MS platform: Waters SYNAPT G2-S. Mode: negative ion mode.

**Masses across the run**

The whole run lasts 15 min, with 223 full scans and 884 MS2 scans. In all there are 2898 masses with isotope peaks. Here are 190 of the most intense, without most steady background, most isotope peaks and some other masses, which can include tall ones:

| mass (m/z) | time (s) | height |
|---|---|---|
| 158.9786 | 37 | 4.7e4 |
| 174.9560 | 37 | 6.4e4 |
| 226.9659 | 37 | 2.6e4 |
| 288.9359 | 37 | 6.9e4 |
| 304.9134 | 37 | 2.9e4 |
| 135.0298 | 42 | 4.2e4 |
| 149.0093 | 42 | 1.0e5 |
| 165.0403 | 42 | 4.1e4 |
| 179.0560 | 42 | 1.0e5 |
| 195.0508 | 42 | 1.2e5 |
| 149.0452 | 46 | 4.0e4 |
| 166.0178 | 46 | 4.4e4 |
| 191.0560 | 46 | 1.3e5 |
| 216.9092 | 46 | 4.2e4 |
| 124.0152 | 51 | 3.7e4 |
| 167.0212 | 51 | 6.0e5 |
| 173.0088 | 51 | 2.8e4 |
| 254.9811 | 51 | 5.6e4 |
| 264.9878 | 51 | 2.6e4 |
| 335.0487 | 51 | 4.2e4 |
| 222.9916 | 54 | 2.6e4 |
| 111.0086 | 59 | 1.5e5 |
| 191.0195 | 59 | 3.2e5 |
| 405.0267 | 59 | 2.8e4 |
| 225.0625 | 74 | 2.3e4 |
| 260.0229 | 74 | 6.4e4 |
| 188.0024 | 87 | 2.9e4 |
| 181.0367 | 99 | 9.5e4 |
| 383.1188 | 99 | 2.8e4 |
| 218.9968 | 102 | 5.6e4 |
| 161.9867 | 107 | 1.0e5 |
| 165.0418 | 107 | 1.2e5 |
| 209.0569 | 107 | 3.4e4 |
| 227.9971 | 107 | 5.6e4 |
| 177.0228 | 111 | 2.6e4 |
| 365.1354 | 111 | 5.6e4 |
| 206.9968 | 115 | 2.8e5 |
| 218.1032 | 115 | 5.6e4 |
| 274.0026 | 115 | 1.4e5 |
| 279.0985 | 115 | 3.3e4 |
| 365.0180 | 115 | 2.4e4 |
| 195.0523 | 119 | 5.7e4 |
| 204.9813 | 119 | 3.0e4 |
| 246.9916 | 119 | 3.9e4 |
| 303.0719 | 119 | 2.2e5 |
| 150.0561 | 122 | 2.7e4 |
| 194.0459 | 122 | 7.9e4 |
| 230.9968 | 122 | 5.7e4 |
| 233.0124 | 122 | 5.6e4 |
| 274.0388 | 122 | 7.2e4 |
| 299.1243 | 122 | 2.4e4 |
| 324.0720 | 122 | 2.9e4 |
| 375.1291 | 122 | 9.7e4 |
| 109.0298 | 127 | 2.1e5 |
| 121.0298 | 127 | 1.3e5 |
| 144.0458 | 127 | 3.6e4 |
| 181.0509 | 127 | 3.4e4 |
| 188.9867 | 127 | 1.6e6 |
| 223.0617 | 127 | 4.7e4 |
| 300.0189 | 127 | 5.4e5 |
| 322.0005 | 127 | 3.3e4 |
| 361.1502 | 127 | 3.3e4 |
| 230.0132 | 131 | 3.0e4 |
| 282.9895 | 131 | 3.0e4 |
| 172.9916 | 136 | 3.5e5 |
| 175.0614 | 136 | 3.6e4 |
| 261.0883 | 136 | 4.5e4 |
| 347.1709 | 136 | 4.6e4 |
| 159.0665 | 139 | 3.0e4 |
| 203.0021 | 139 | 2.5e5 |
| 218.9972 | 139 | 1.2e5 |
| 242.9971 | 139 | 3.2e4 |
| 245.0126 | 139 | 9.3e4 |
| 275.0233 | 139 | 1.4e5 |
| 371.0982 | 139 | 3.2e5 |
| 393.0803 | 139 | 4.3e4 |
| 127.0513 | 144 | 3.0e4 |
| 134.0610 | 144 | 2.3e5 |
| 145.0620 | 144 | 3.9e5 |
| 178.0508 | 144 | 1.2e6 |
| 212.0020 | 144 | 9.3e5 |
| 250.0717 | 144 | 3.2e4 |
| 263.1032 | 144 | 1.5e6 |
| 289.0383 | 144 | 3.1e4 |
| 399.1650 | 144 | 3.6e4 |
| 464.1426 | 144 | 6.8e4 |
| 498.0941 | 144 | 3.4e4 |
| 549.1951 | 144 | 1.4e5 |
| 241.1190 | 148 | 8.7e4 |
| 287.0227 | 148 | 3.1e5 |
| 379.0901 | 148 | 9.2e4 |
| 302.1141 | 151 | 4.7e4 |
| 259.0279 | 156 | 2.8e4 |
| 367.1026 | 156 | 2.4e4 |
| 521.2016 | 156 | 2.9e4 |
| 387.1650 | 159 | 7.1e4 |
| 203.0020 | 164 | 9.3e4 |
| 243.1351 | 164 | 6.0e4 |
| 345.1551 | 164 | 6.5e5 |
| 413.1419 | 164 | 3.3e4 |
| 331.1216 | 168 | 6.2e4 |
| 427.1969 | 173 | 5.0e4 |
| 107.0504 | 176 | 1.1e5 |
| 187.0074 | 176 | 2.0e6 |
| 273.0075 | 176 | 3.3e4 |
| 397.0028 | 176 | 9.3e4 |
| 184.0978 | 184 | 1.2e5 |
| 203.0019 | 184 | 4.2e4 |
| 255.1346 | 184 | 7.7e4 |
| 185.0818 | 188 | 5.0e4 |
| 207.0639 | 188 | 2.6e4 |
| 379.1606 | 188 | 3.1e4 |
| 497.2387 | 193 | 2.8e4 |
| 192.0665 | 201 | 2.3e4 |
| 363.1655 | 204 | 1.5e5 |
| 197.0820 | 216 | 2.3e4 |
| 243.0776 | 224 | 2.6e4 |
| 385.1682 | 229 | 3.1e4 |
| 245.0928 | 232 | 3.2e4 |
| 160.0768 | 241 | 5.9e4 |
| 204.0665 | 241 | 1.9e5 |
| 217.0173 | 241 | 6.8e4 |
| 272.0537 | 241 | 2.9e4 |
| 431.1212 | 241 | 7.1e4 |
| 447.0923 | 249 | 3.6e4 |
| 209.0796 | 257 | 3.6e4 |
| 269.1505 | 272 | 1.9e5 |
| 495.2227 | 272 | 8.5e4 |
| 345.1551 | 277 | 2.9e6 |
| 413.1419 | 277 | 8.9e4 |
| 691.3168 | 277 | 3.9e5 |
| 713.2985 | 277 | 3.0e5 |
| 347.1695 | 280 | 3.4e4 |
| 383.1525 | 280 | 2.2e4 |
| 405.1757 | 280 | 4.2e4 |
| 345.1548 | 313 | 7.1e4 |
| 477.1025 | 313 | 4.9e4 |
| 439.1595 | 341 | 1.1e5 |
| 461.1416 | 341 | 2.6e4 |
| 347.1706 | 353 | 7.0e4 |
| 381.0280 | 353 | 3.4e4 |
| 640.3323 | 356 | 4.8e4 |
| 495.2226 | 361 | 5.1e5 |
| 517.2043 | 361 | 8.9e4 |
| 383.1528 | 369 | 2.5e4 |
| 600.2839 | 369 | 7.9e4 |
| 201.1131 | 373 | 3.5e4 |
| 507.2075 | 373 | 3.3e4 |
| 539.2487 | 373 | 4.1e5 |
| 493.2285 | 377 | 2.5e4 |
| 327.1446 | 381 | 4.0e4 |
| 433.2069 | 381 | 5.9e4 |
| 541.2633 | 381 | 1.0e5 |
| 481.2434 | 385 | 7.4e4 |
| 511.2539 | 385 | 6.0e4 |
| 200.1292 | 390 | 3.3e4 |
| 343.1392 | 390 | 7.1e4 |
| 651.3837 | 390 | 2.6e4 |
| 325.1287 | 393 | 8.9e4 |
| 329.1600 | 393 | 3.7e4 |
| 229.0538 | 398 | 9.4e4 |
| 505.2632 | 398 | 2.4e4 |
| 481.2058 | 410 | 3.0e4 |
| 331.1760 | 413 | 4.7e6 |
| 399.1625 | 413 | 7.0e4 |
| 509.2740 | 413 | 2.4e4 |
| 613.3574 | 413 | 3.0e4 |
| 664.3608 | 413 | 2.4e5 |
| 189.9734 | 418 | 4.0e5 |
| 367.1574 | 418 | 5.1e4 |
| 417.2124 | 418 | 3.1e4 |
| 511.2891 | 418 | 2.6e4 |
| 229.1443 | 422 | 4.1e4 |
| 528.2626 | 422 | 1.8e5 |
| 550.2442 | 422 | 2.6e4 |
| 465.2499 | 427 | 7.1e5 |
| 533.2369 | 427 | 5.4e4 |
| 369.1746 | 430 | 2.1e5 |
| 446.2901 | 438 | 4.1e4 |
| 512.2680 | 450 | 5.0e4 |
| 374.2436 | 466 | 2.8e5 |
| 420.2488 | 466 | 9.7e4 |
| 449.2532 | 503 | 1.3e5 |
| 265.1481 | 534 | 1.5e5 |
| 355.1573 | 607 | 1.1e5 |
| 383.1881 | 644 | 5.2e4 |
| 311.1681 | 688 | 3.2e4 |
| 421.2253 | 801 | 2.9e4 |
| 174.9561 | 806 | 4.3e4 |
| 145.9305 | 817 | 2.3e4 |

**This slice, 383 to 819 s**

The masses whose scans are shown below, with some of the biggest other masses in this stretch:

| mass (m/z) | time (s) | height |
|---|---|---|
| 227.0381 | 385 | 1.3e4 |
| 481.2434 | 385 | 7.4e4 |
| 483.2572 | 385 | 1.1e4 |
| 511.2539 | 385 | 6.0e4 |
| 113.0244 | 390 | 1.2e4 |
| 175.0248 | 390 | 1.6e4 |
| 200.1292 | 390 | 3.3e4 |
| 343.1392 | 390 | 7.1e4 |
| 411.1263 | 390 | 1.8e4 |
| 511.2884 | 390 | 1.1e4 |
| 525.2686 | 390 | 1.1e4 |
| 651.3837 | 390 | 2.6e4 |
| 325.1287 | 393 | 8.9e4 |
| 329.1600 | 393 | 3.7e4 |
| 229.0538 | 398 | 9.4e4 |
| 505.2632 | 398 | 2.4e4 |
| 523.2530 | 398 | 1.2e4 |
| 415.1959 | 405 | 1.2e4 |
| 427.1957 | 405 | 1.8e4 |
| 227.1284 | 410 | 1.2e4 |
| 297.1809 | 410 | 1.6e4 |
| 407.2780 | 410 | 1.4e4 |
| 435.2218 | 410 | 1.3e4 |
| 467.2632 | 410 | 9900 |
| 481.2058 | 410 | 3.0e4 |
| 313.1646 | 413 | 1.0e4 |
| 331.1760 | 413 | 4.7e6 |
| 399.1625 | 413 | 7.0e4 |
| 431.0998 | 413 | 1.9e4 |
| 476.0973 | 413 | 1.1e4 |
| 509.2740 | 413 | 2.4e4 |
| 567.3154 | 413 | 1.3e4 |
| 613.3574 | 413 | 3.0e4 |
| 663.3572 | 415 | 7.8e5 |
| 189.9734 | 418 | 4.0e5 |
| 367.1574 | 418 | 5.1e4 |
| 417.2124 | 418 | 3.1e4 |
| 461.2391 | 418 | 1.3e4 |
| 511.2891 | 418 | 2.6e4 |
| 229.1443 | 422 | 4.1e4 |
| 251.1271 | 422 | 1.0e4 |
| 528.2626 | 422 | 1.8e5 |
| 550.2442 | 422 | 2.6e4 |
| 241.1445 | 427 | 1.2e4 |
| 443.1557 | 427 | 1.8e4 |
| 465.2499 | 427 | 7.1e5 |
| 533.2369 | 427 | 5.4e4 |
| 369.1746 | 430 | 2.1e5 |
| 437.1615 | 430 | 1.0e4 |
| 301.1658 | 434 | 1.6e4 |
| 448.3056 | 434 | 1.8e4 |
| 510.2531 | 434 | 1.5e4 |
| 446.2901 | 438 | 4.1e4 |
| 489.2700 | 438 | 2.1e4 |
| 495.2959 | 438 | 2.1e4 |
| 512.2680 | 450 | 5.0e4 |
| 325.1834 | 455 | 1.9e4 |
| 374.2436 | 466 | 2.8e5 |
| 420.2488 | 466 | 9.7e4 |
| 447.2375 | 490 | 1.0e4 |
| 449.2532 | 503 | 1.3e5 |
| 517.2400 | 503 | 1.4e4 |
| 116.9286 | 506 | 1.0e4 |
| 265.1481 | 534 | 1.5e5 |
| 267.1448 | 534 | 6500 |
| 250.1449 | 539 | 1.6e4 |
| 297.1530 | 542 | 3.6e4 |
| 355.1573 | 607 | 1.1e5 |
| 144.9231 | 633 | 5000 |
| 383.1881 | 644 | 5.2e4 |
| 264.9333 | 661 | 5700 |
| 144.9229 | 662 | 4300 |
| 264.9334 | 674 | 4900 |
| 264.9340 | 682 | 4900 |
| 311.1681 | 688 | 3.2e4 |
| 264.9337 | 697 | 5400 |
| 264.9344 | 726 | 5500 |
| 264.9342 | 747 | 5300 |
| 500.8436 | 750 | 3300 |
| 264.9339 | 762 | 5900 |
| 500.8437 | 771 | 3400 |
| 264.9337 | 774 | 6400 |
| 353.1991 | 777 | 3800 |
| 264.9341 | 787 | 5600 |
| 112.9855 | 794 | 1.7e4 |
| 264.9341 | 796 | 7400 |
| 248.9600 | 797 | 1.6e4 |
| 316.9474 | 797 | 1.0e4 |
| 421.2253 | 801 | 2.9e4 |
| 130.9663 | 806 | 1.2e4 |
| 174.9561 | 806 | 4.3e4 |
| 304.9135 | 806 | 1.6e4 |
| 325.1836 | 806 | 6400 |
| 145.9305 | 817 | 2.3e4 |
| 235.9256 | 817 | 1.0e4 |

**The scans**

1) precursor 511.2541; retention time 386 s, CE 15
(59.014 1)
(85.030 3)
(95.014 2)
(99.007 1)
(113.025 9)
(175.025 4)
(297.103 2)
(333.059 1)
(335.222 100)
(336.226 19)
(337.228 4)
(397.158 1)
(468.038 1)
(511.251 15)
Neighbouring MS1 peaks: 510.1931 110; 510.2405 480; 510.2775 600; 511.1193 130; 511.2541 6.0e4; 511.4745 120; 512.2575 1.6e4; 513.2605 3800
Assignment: Likely formula C26H40O10 ([M-H]-, ion C26H39O10-). Confidence 0.98.
Peak assignments: 113.025: C5H5O3-; 335.222: C20H31O4-; 511.251: C26H39O10- precursor

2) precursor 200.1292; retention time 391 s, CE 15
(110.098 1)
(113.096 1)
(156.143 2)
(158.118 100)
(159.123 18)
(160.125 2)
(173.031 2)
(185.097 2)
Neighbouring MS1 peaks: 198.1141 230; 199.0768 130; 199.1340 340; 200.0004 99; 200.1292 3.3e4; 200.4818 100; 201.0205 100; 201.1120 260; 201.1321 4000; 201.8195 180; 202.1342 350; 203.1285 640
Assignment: Likely formula C10H19NO3 ([M-H]-, ion C10H18NO3-). Confidence 0.99. Class: Carboxylic acids and derivatives.
Peak assignments: 158.118: C8H16NO2- loss of C2H2O
Ranked candidates for C10H19NO3 [M-H]-: N-Acetylaminooctanoic acid, CCCCCCC(NC(C)=O)C(=O)O: 15%; 2-acetamido-6-methylheptanoic acid, CC(=O)NC(CCCC(C)C)C(=O)O: 3%; other: 82%

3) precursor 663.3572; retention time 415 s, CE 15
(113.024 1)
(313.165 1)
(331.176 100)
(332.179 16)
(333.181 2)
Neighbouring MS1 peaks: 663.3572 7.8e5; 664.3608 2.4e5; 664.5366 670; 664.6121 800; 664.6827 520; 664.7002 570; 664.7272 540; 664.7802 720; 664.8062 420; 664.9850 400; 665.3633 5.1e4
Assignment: The ion is C32H55O14-. This ion alone may not settle the call. Confidence 0.91.
Peak assignments: 331.176: C16H27O7-

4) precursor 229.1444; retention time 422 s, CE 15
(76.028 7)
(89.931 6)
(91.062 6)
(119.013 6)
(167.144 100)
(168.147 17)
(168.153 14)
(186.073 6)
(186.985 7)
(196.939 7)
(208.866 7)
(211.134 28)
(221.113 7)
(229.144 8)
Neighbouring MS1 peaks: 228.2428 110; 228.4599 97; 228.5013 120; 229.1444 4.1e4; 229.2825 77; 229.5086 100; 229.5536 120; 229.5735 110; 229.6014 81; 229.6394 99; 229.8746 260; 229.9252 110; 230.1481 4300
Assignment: Likely formula C12H22O4 ([M-H]-, ion C12H21O4-). Confidence 1.00. Class: Fatty Acyls.
Peak assignments: 167.144: C11H19O- loss of CH2O3; 211.134: C12H19O3- loss of H2O; 229.144: C12H21O4- precursor

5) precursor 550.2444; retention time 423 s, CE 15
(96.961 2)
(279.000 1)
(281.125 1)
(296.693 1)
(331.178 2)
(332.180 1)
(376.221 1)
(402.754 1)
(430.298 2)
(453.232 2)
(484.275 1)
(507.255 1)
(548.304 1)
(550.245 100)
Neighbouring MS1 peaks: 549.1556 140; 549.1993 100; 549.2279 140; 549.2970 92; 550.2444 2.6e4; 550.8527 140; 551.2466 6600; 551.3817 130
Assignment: Likely formula C26H43NO8S ([M+Na-2H]-, ion C26H41NNaO8S-). Confidence 0.93. Class: Steroids and steroid derivatives. This ion alone may not settle the call.
Peak assignments: 96.961: HO4S-; 281.125: C11H21O8-; 331.178: C16H27O7-; 550.245: C26H41NNaO8S- precursor

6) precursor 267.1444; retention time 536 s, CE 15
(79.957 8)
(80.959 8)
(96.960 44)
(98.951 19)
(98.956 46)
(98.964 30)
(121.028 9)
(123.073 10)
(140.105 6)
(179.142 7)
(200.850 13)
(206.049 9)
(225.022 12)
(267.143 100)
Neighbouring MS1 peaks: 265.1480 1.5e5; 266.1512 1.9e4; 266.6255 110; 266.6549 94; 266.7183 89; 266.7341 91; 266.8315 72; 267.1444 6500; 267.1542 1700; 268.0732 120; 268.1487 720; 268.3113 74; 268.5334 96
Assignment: Tentative composition C12H25O4S-. What was isolated is the M+2 isotope of that ion.

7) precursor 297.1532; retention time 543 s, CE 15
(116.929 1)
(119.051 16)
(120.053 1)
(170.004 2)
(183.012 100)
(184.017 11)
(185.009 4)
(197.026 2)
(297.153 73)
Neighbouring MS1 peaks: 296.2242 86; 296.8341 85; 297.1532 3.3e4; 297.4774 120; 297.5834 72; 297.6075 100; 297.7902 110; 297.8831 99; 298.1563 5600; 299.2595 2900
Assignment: Likely formula C16H26O3S ([M-H]-, ion C16H25O3S-). Confidence 0.98. Class: Benzene and substituted derivatives.
Peak assignments: 119.051: C8H7O-; 183.012: C8H7O3S-; 297.153: C16H25O3S- precursor
Ranked candidates for C16H26O3S [M-H]-: 4-decan-3-ylbenzenesulfonic acid, CCCCCCCC(CC)c1ccc(S(=O)(=O)O)cc1: 19%; 4-decan-2-ylbenzenesulfonic acid, CCCCCCCCC(C)c1ccc(S(=O)(=O)O)cc1: 7%; 4-decylbenzenesulfonic acid, CCCCCCCCCCc1ccc(S(=O)(=O)O)cc1: 5%; 4-decan-5-ylbenzenesulfonic acid, CCCCCC(CCCC)c1ccc(S(=O)(=O)O)cc1: 4%; C10-LAS, CCCCCCC(CCC)c1ccc(S(=O)(=O)O)cc1: 4%; other: 61%

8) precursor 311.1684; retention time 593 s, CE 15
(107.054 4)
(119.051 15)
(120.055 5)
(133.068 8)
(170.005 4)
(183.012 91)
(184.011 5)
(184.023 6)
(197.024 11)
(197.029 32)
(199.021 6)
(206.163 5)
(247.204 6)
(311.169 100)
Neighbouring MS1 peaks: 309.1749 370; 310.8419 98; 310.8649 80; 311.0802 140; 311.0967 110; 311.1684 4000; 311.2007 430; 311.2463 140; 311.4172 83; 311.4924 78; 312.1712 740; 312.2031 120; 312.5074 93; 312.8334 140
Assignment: Likely formula C17H28O3S ([M-H]-, ion C17H27O3S-). Confidence 0.83. Class: Benzene and substituted derivatives.
Peak assignments: 107.054: C4H11OS-; 119.051: C8H7O-; 133.068: C6H13OS-; 183.012: C8H7O3S-; 197.029: C9H9O3S-; 311.169: C17H27O3S- precursor
Ranked candidates for C17H28O3S [M-H]-: 4-undecylbenzenesulfonic acid, CCCCCCCCCCCc1ccc(S(=O)(=O)O)cc1: 15%; 4-undecan-3-ylbenzenesulfonic acid, CCCCCCCCC(CC)c1ccc(S(=O)(=O)O)cc1: 3%; other: 82%

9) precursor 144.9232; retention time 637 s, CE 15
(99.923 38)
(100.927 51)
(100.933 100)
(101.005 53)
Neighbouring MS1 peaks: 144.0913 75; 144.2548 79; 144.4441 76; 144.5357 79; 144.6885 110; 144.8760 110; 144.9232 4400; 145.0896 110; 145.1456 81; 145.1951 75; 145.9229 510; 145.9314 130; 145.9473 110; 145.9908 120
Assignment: Reads as inorganic or metal-containing ion. A better scan would help confirm this. Confidence 0.77.

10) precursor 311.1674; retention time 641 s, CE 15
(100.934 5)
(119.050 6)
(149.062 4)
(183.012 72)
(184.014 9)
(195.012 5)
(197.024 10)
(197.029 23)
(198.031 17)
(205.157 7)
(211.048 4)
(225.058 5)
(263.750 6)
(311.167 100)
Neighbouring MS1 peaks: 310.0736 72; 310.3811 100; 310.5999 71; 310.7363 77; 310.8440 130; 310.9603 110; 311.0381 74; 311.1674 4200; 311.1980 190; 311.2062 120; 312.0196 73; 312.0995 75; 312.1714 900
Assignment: Likely formula C17H28O3S ([M-H]-, ion C17H27O3S-). Confidence 0.93. Class: Benzene and substituted derivatives. A better scan would help confirm this.
Peak assignments: 119.050: C8H7O-; 149.062: C9H9O2-; 183.012: C8H7O3S-; 197.029: C9H9O3S-; 225.058: C11H13O3S- loss of C6H14; 311.167: C17H27O3S- precursor
Ranked candidates for C17H28O3S [M-H]-: 4-undecan-3-ylbenzenesulfonic acid, CCCCCCCCC(CC)c1ccc(S(=O)(=O)O)cc1: 5%; 4-undecan-6-ylbenzenesulfonic acid, CCCCCC(CCCCC)c1ccc(S(=O)(=O)O)cc1: 4%; C11-LAS, CCCCCCC(CCCC)c1ccc(S(=O)(=O)O)cc1: 3%; 4-undecan-4-ylbenzenesulfonic acid, CCCCCCCC(CCC)c1ccc(S(=O)(=O)O)cc1 (in silico): 3%; other: 85%

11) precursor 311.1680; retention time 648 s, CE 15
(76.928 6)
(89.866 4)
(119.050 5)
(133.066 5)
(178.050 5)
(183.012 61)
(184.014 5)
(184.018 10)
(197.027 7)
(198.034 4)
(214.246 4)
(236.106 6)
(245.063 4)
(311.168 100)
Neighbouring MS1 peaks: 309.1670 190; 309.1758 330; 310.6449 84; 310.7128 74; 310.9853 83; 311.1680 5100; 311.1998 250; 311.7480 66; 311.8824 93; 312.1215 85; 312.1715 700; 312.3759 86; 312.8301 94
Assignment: Tentative composition C17H27O3S-. Confidence 0.64.
Peak assignments: 119.050: C8H7O-; 133.066: C9H9O-; 183.012: C8H7O3S-; 197.027: C9H9O3S-; 311.168: C17H27O3S- precursor

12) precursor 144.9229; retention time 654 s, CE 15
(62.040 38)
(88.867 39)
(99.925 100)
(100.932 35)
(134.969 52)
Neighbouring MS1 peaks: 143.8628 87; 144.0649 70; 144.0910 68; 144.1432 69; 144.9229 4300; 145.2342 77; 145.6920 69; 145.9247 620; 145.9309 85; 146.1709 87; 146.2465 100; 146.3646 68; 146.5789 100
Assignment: Reads as inorganic or metal-containing ion. A better scan would help confirm this. Confidence 0.78.

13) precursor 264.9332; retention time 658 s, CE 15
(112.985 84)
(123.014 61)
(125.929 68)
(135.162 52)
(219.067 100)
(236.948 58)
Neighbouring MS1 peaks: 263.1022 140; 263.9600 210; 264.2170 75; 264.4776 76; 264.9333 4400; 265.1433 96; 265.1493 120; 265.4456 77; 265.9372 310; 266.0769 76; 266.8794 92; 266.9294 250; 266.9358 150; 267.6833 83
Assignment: Reads as inorganic or metal-containing ion. A better scan would help confirm this. Confidence 0.78.

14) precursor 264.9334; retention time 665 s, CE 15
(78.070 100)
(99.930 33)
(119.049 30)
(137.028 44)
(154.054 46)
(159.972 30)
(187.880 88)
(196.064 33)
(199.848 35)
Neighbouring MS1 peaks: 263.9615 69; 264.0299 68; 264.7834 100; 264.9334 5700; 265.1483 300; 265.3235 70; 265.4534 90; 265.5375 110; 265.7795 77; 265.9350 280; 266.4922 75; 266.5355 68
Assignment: Reads as inorganic or metal-containing ion. A better scan would help confirm this. Confidence 0.78.

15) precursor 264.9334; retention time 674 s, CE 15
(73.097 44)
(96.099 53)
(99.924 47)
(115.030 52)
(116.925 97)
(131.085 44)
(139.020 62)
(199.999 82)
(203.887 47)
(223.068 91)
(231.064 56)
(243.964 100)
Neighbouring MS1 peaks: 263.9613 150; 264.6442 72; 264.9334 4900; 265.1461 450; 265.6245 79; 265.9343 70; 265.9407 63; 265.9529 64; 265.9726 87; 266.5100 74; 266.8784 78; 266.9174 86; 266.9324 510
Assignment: Reads as inorganic or metal-containing ion. A better scan would help confirm this. Confidence 0.76.

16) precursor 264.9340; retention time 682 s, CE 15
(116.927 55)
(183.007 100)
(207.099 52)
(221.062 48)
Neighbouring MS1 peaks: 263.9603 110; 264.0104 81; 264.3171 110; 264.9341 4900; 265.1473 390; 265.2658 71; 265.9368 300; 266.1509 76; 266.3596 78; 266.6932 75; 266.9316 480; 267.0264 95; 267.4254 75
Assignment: Reads as inorganic or metal-containing ion. A better scan would help confirm this. Confidence 0.78.

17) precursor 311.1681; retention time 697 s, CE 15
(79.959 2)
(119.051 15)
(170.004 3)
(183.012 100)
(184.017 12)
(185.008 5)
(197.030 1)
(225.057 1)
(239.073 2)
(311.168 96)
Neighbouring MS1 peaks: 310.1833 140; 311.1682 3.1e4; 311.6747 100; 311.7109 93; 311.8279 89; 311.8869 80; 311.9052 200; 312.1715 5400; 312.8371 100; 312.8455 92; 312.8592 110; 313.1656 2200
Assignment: Likely formula C17H28O3S ([M-H]-, ion C17H27O3S-). Confidence 0.99. Class: Benzene and substituted derivatives.
Peak assignments: 119.051: C8H7O-; 183.012: C8H7O3S-; 311.168: C17H27O3S- precursor
Ranked candidates for C17H28O3S [M-H]-: 4-undecan-3-ylbenzenesulfonic acid, CCCCCCCCC(CC)c1ccc(S(=O)(=O)O)cc1: 13%; 4-undecan-6-ylbenzenesulfonic acid, CCCCCC(CCCCC)c1ccc(S(=O)(=O)O)cc1: 11%; C11-LAS, CCCCCCC(CCCC)c1ccc(S(=O)(=O)O)cc1: 7%; 4-undecan-2-ylbenzenesulfonic acid, CCCCCCCCCC(C)c1ccc(S(=O)(=O)O)cc1: 7%; other: 62%

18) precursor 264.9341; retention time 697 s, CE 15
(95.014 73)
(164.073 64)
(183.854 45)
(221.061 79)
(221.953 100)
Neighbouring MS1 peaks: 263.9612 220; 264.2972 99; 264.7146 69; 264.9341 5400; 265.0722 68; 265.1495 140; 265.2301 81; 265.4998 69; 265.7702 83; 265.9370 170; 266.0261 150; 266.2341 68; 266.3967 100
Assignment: Reads as inorganic or metal-containing ion. A better scan would help confirm this. Confidence 0.78.

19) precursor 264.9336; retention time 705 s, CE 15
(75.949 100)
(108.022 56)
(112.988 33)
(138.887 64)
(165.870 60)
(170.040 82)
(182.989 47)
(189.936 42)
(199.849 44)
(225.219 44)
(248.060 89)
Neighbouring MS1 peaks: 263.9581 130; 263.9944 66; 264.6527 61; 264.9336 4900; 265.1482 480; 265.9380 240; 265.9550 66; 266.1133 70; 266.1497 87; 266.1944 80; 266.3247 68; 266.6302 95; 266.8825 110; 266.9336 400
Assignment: Reads as inorganic or metal-containing ion. A better scan would help confirm this. Confidence 0.78.

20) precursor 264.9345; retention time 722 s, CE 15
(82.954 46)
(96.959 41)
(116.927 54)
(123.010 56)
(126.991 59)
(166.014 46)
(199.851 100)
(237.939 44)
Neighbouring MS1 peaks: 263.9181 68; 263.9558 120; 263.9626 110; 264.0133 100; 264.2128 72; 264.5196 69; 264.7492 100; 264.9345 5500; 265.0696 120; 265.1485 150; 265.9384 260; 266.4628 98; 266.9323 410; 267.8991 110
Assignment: Reads as inorganic or metal-containing ion. A better scan would help confirm this. Confidence 0.78.

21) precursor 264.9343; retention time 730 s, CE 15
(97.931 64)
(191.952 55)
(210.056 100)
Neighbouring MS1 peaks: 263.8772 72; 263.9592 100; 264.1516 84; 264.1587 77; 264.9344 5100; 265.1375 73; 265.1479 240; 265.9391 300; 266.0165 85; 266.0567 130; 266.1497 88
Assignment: Reads as inorganic or metal-containing ion. A better scan would help confirm this. Confidence 0.78.

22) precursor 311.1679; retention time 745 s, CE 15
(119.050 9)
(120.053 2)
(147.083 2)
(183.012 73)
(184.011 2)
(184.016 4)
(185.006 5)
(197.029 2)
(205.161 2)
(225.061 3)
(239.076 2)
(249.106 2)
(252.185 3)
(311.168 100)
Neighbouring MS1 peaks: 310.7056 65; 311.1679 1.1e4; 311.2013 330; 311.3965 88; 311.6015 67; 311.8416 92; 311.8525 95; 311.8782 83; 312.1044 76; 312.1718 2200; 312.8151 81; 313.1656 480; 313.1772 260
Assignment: Likely formula C17H28O3S ([M-H]-, ion C17H27O3S-). Confidence 0.93. Class: Benzene and substituted derivatives. A better scan would help confirm this.
Peak assignments: 119.050: C8H7O-; 183.012: C8H7O3S-; 225.061: C11H13O3S- loss of C6H14; 311.168: C17H27O3S- precursor
Ranked candidates for C17H28O3S [M-H]-: 4-undecan-3-ylbenzenesulfonic acid, CCCCCCCCC(CC)c1ccc(S(=O)(=O)O)cc1: 12%; 4-undecan-6-ylbenzenesulfonic acid, CCCCCC(CCCCC)c1ccc(S(=O)(=O)O)cc1: 10%; C11-LAS, CCCCCCC(CCCC)c1ccc(S(=O)(=O)O)cc1: 6%; 4-undecan-2-ylbenzenesulfonic acid, CCCCCCCCCC(C)c1ccc(S(=O)(=O)O)cc1: 6%; other: 66%

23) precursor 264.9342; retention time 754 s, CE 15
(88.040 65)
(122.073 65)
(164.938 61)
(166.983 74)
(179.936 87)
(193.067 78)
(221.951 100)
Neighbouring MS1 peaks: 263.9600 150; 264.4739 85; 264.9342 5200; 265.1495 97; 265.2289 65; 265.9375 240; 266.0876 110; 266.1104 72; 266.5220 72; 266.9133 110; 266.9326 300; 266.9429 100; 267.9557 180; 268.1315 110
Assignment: Reads as inorganic or metal-containing ion. A better scan would help confirm this. Confidence 0.78.

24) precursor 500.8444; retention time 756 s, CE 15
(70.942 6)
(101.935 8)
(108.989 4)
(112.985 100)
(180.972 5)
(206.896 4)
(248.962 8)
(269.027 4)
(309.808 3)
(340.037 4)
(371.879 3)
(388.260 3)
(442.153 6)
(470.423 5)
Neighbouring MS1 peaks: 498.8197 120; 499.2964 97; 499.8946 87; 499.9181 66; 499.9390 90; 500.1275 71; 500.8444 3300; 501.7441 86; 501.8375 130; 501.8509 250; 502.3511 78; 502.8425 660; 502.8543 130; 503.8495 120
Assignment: Reads as inorganic or metal-containing ion. Confidence 0.80.

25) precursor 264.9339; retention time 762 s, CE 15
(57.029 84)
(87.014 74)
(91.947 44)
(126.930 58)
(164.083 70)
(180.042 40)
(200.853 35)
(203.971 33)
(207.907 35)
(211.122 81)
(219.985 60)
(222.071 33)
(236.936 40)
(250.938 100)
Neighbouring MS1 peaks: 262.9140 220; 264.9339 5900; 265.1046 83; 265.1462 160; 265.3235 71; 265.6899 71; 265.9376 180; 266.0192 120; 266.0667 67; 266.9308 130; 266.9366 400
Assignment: Reads as inorganic or metal-containing ion. A better scan would help confirm this. Confidence 0.78.

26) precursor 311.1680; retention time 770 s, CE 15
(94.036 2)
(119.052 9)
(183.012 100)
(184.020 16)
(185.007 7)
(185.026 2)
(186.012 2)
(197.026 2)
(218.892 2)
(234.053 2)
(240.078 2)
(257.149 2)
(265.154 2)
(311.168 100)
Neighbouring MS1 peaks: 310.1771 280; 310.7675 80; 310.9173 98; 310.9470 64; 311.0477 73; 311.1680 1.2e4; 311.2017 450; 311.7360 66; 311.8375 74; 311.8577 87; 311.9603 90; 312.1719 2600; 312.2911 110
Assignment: Likely formula C17H28O3S ([M-H]-, ion C17H27O3S-). Confidence 0.95. Class: Benzene and substituted derivatives.
Peak assignments: 183.012: C8H7O3S-; 311.168: C17H27O3S- precursor
Ranked candidates for C17H28O3S [M-H]-: 4-undecan-2-ylbenzenesulfonic acid, CCCCCCCCCC(C)c1ccc(S(=O)(=O)O)cc1: 14%; 4-undecan-3-ylbenzenesulfonic acid, CCCCCCCCC(CC)c1ccc(S(=O)(=O)O)cc1: 5%; C11-LAS, CCCCCCC(CCCC)c1ccc(S(=O)(=O)O)cc1: 4%; other: 77%

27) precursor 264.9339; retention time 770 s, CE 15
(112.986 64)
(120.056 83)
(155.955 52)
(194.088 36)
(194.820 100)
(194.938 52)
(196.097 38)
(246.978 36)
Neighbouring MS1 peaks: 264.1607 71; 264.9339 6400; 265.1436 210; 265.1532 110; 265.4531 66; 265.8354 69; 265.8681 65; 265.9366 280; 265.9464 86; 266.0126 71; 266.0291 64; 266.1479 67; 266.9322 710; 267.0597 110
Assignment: Reads as inorganic or metal-containing ion. A better scan would help confirm this. Confidence 0.78.

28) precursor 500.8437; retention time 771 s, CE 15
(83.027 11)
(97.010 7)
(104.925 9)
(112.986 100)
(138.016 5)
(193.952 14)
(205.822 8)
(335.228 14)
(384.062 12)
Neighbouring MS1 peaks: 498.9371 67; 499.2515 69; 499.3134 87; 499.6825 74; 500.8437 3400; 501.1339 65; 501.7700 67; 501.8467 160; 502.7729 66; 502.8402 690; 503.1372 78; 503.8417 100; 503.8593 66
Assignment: Reads as inorganic or metal-containing ion. A better scan would help confirm this. Confidence 0.78.

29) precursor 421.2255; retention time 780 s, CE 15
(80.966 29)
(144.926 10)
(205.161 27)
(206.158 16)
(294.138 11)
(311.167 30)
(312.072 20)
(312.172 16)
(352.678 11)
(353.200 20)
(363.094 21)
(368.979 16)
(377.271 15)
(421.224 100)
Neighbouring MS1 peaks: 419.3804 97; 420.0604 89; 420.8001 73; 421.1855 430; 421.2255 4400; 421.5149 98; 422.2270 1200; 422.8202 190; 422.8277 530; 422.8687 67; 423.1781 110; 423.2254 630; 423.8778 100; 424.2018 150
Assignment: Tentative composition C20H37O7S-. The call may need more than this one scan.

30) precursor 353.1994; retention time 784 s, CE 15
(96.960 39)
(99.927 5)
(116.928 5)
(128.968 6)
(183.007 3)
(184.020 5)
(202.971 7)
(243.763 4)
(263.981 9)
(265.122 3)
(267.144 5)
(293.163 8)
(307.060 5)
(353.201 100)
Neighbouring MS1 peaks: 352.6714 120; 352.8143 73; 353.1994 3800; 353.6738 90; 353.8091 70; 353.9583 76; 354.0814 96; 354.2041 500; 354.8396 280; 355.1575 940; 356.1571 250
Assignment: Tentative composition C16H33O6S-. The call may need more than this one scan.

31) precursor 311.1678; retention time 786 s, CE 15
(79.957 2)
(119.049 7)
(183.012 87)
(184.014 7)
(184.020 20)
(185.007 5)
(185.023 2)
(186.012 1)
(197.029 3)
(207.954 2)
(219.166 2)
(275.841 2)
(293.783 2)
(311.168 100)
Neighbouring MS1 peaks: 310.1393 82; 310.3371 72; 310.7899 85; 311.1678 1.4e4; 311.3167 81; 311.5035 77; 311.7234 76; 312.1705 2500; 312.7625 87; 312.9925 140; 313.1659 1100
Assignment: Likely formula C17H28O3S ([M-H]-, ion C17H27O3S-). Confidence 0.97. Class: Benzene and substituted derivatives.
Peak assignments: 119.049: C8H7O-; 183.012: C8H7O3S-; 311.168: C17H27O3S- precursor
Ranked candidates for C17H28O3S [M-H]-: 4-undecan-3-ylbenzenesulfonic acid, CCCCCCCCC(CC)c1ccc(S(=O)(=O)O)cc1: 13%; 4-undecan-6-ylbenzenesulfonic acid, CCCCCC(CCCCC)c1ccc(S(=O)(=O)O)cc1: 11%; C11-LAS, CCCCCCC(CCCC)c1ccc(S(=O)(=O)O)cc1: 7%; 4-undecan-2-ylbenzenesulfonic acid, CCCCCCCCCC(C)c1ccc(S(=O)(=O)O)cc1: 7%; other: 62%

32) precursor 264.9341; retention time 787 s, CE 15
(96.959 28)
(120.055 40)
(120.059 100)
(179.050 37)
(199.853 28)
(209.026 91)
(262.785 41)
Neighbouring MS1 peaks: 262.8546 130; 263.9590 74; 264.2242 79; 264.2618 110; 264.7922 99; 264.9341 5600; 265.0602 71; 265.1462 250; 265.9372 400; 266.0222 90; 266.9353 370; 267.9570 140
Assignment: Reads as inorganic or metal-containing ion. A better scan would help confirm this. Confidence 0.78.

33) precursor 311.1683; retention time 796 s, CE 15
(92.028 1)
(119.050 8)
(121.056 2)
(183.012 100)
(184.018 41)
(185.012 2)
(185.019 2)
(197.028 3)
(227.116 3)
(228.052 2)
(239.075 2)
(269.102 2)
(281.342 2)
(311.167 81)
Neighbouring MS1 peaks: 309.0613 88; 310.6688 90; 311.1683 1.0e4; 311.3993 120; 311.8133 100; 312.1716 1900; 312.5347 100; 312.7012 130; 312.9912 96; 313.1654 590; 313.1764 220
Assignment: Likely formula C17H28O3S ([M-H]-, ion C17H27O3S-). Confidence 0.93. Class: Benzene and substituted derivatives. A better scan would help confirm this.
Peak assignments: 119.050: C8H7O-; 183.012: C8H7O3S-; 311.167: C17H27O3S- precursor
Ranked candidates for C17H28O3S [M-H]-: 4-undecan-3-ylbenzenesulfonic acid, CCCCCCCCC(CC)c1ccc(S(=O)(=O)O)cc1: 5%; 4-undecan-6-ylbenzenesulfonic acid, CCCCCC(CCCCC)c1ccc(S(=O)(=O)O)cc1: 4%; C11-LAS, CCCCCCC(CCCC)c1ccc(S(=O)(=O)O)cc1: 3%; 4-undecan-4-ylbenzenesulfonic acid, CCCCCCCC(CCC)c1ccc(S(=O)(=O)O)cc1 (in silico): 3%; other: 85%

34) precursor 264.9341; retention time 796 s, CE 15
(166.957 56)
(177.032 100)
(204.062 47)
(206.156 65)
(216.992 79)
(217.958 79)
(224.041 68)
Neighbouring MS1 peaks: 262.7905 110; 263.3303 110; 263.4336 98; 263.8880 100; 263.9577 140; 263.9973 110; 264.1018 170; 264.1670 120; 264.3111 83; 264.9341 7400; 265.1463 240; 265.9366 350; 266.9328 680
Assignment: Reads as inorganic or metal-containing ion. A better scan would help confirm this. Confidence 0.78.

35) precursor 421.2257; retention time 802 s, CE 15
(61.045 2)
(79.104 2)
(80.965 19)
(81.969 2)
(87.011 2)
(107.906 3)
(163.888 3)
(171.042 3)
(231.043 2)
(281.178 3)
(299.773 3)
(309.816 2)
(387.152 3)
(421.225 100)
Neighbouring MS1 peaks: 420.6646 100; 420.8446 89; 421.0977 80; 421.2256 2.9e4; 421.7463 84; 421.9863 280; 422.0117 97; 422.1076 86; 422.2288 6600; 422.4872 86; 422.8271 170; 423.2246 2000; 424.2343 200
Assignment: Tentative composition C20H37O7S-.

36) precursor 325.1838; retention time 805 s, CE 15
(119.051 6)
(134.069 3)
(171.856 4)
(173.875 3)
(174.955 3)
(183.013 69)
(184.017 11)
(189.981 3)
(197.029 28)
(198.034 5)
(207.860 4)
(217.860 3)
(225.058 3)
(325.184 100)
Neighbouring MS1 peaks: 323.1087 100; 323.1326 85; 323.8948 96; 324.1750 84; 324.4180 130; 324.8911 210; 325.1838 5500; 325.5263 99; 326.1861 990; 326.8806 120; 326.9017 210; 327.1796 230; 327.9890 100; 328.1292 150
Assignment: Likely formula C18H30O3S ([M-H]-, ion C18H29O3S-). Confidence 1.00. Class: Benzene and substituted derivatives.
Peak assignments: 119.051: C8H7O-; 183.013: C8H7O3S-; 197.029: C9H9O3S-; 225.058: C11H13O3S-; 325.184: C18H29O3S- precursor
Ranked candidates for C18H30O3S [M-H]-: Dodecylbenzenesulfonic acid, CCCCCCCCCCCCc1ccc(S(=O)(=O)O)cc1: 24%; 4-dodecan-3-ylbenzenesulfonic acid, CCCCCCCCCC(CC)c1ccc(S(=O)(=O)O)cc1: 4%; other: 72%

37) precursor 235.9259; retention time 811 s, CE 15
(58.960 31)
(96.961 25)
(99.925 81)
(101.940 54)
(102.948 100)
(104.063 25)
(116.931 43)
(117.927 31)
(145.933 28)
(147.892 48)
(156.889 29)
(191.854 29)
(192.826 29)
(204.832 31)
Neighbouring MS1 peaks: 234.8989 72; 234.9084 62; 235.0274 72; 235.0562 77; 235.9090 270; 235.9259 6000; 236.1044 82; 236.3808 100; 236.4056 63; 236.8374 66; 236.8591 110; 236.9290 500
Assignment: Reads as inorganic or metal-containing ion. A better scan would help confirm this. Confidence 0.78.

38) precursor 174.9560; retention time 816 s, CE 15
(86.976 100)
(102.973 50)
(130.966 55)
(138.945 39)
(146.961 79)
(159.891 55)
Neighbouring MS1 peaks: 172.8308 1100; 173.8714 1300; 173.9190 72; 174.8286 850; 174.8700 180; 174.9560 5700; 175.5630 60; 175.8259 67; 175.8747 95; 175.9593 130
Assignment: Reads as inorganic or metal-containing ion. Confidence 0.80.

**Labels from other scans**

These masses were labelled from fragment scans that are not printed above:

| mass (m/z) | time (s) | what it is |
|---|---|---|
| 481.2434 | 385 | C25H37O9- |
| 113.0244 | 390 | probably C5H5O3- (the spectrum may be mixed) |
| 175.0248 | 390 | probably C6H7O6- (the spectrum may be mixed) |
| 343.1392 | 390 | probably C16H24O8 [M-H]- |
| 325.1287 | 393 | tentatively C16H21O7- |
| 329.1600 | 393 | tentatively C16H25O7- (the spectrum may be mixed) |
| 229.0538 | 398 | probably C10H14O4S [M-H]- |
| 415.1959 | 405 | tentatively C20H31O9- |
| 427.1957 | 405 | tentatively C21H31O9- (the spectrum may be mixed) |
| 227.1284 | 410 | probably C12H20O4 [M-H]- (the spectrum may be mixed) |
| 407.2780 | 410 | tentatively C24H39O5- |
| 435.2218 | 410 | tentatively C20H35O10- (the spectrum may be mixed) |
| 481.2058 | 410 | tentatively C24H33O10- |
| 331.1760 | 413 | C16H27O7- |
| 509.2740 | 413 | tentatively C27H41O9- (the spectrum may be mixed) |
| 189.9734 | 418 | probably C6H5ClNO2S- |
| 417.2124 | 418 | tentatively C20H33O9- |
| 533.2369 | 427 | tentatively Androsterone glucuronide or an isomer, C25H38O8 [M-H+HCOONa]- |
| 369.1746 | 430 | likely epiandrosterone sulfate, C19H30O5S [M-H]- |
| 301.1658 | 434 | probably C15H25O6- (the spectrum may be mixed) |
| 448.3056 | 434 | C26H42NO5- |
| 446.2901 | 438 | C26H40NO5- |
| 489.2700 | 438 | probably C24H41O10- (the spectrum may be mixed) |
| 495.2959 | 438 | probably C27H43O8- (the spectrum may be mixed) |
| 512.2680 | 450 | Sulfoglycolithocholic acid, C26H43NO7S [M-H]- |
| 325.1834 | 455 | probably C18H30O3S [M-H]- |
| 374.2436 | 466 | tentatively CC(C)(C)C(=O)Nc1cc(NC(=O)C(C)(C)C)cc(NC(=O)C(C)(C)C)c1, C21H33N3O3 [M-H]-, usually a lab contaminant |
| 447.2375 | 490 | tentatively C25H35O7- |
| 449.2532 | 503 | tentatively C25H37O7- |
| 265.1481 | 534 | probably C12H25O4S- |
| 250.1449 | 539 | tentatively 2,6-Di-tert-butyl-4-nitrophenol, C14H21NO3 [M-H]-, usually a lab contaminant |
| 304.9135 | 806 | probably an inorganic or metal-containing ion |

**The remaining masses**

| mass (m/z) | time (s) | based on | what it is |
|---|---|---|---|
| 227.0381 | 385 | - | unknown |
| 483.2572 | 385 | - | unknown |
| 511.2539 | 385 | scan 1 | probably C26H40O10 [M-H]- |
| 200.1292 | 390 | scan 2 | probably C10H19NO3 [M-H]- |
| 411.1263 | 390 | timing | probably [M-H+HCOONa]- of the molecule that gives 343.1392 (C16H24O8) |
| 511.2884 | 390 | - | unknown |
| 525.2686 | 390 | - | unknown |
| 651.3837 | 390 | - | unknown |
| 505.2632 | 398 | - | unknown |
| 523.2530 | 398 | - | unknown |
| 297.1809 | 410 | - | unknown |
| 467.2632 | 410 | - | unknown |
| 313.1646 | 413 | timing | probably [M-H-H2O]- of the molecule that gives 331.1760 (C16H28O7) |
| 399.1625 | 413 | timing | probably [M-H+HCOONa]- of the molecule that gives 331.1760 (C16H28O7) |
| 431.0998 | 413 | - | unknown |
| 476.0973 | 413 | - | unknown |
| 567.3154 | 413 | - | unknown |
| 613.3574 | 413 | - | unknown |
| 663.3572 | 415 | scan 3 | probably C32H55O14- |
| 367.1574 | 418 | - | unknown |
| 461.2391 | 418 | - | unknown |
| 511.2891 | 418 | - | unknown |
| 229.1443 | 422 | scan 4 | probably C12H22O4 [M-H]- |
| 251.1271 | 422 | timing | probably [M+Na-2H]- of the molecule that gives 229.1443 (C12H22O4) |
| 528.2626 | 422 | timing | probably [M-H]- of the molecule that gives 550.2442 (C26H43NO8S) |
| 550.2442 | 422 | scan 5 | probably C26H43NO8S [M+Na-2H]- |
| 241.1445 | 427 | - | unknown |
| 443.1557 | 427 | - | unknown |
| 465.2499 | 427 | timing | probably [M-H]- of the molecule that gives 533.2369 (tentatively Androsterone glucuronide or an isomer) |
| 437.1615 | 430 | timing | probably [M-H+HCOONa]- of the molecule that gives 369.1746 (likely epiandrosterone sulfate) |
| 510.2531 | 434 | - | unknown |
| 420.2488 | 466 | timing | probably [M+HCOO]- of the molecule that gives 374.2436 (C21H33N3O3), usually a lab contaminant |
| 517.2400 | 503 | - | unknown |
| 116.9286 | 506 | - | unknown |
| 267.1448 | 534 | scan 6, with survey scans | probably an isotope peak of 265.1481 |
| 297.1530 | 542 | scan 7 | probably C16H26O3S [M-H]- |
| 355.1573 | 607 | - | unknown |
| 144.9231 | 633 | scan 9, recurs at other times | probably an inorganic or metal-containing ion (perhaps background, or a peak's tail) |
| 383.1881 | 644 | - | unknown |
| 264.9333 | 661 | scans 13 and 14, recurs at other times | probably an inorganic or metal-containing ion (perhaps background, or a peak's tail) |
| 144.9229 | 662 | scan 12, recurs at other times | probably an inorganic or metal-containing ion (perhaps background, or a peak's tail) |
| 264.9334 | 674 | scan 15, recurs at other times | probably an inorganic or metal-containing ion (perhaps background, or a peak's tail) |
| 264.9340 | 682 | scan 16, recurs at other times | probably an inorganic or metal-containing ion (perhaps background, or a peak's tail) |
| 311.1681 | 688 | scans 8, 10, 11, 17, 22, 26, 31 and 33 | probably C17H28O3S [M-H]- |
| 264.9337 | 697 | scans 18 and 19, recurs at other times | probably an inorganic or metal-containing ion (perhaps background, or a peak's tail) |
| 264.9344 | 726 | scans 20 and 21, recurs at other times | probably an inorganic or metal-containing ion (perhaps background, or a peak's tail) |
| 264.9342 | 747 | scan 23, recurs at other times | probably an inorganic or metal-containing ion (perhaps background, or a peak's tail) |
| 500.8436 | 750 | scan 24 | probably an inorganic or metal-containing ion |
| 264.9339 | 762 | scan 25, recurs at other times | probably an inorganic or metal-containing ion (perhaps background, or a peak's tail) |
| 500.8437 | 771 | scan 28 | probably an inorganic or metal-containing ion |
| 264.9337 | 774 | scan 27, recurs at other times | probably an inorganic or metal-containing ion (perhaps background, or a peak's tail) |
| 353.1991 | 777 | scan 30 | tentatively C16H33O6S- |
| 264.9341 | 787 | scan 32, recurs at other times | probably an inorganic or metal-containing ion (perhaps background, or a peak's tail) |
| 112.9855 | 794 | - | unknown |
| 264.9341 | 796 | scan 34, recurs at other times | probably an inorganic or metal-containing ion (perhaps background, or a peak's tail) |
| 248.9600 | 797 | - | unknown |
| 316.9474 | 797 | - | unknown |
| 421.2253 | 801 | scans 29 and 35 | tentatively C20H37O7S- |
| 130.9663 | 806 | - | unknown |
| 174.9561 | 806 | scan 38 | probably an inorganic or metal-containing ion |
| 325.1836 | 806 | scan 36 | probably C18H30O3S [M-H]- |
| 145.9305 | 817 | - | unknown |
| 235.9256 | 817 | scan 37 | probably an inorganic or metal-containing ion |

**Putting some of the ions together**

- At 390 s, 2 masses probably come from one molecule, C16H24O8: 343.1392 [M-H]- and 411.1263 [M-H+HCOONa]-.
- At 413 s, 3 masses probably come from one molecule, C16H28O7: 331.1760 [M-H]-, 399.1625 [M-H+HCOONa]- and 313.1646 [M-H-H2O]-.
- At 422 s, 2 masses probably come from one molecule, C12H22O4: 229.1443 [M-H]- and 251.1271 [M+Na-2H]-.
- At 422 s, 2 masses probably come from one molecule, C26H43NO8S: 550.2442 [M+Na-2H]- and 528.2626 [M-H]-.
- At 427 s, 2 masses probably come from one molecule, tentatively Androsterone glucuronide or an isomer (C25H38O8): 533.2369 [M-H+HCOONa]- and 465.2499 [M-H]-.
- At 430 s, 2 masses probably come from one molecule, likely epiandrosterone sulfate (C19H30O5S): 369.1746 [M-H]- and 437.1615 [M-H+HCOONa]-.
- At 466 s, 2 masses probably come from one molecule, tentatively CC(C)(C)C(=O)Nc1cc(NC(=O)C(C)(C)C)cc(NC(=O)C(C)(C)C)c1 (C21H33N3O3), usually a lab contaminant: 374.2436 [M-H]- and 420.2488 [M+HCOO]-.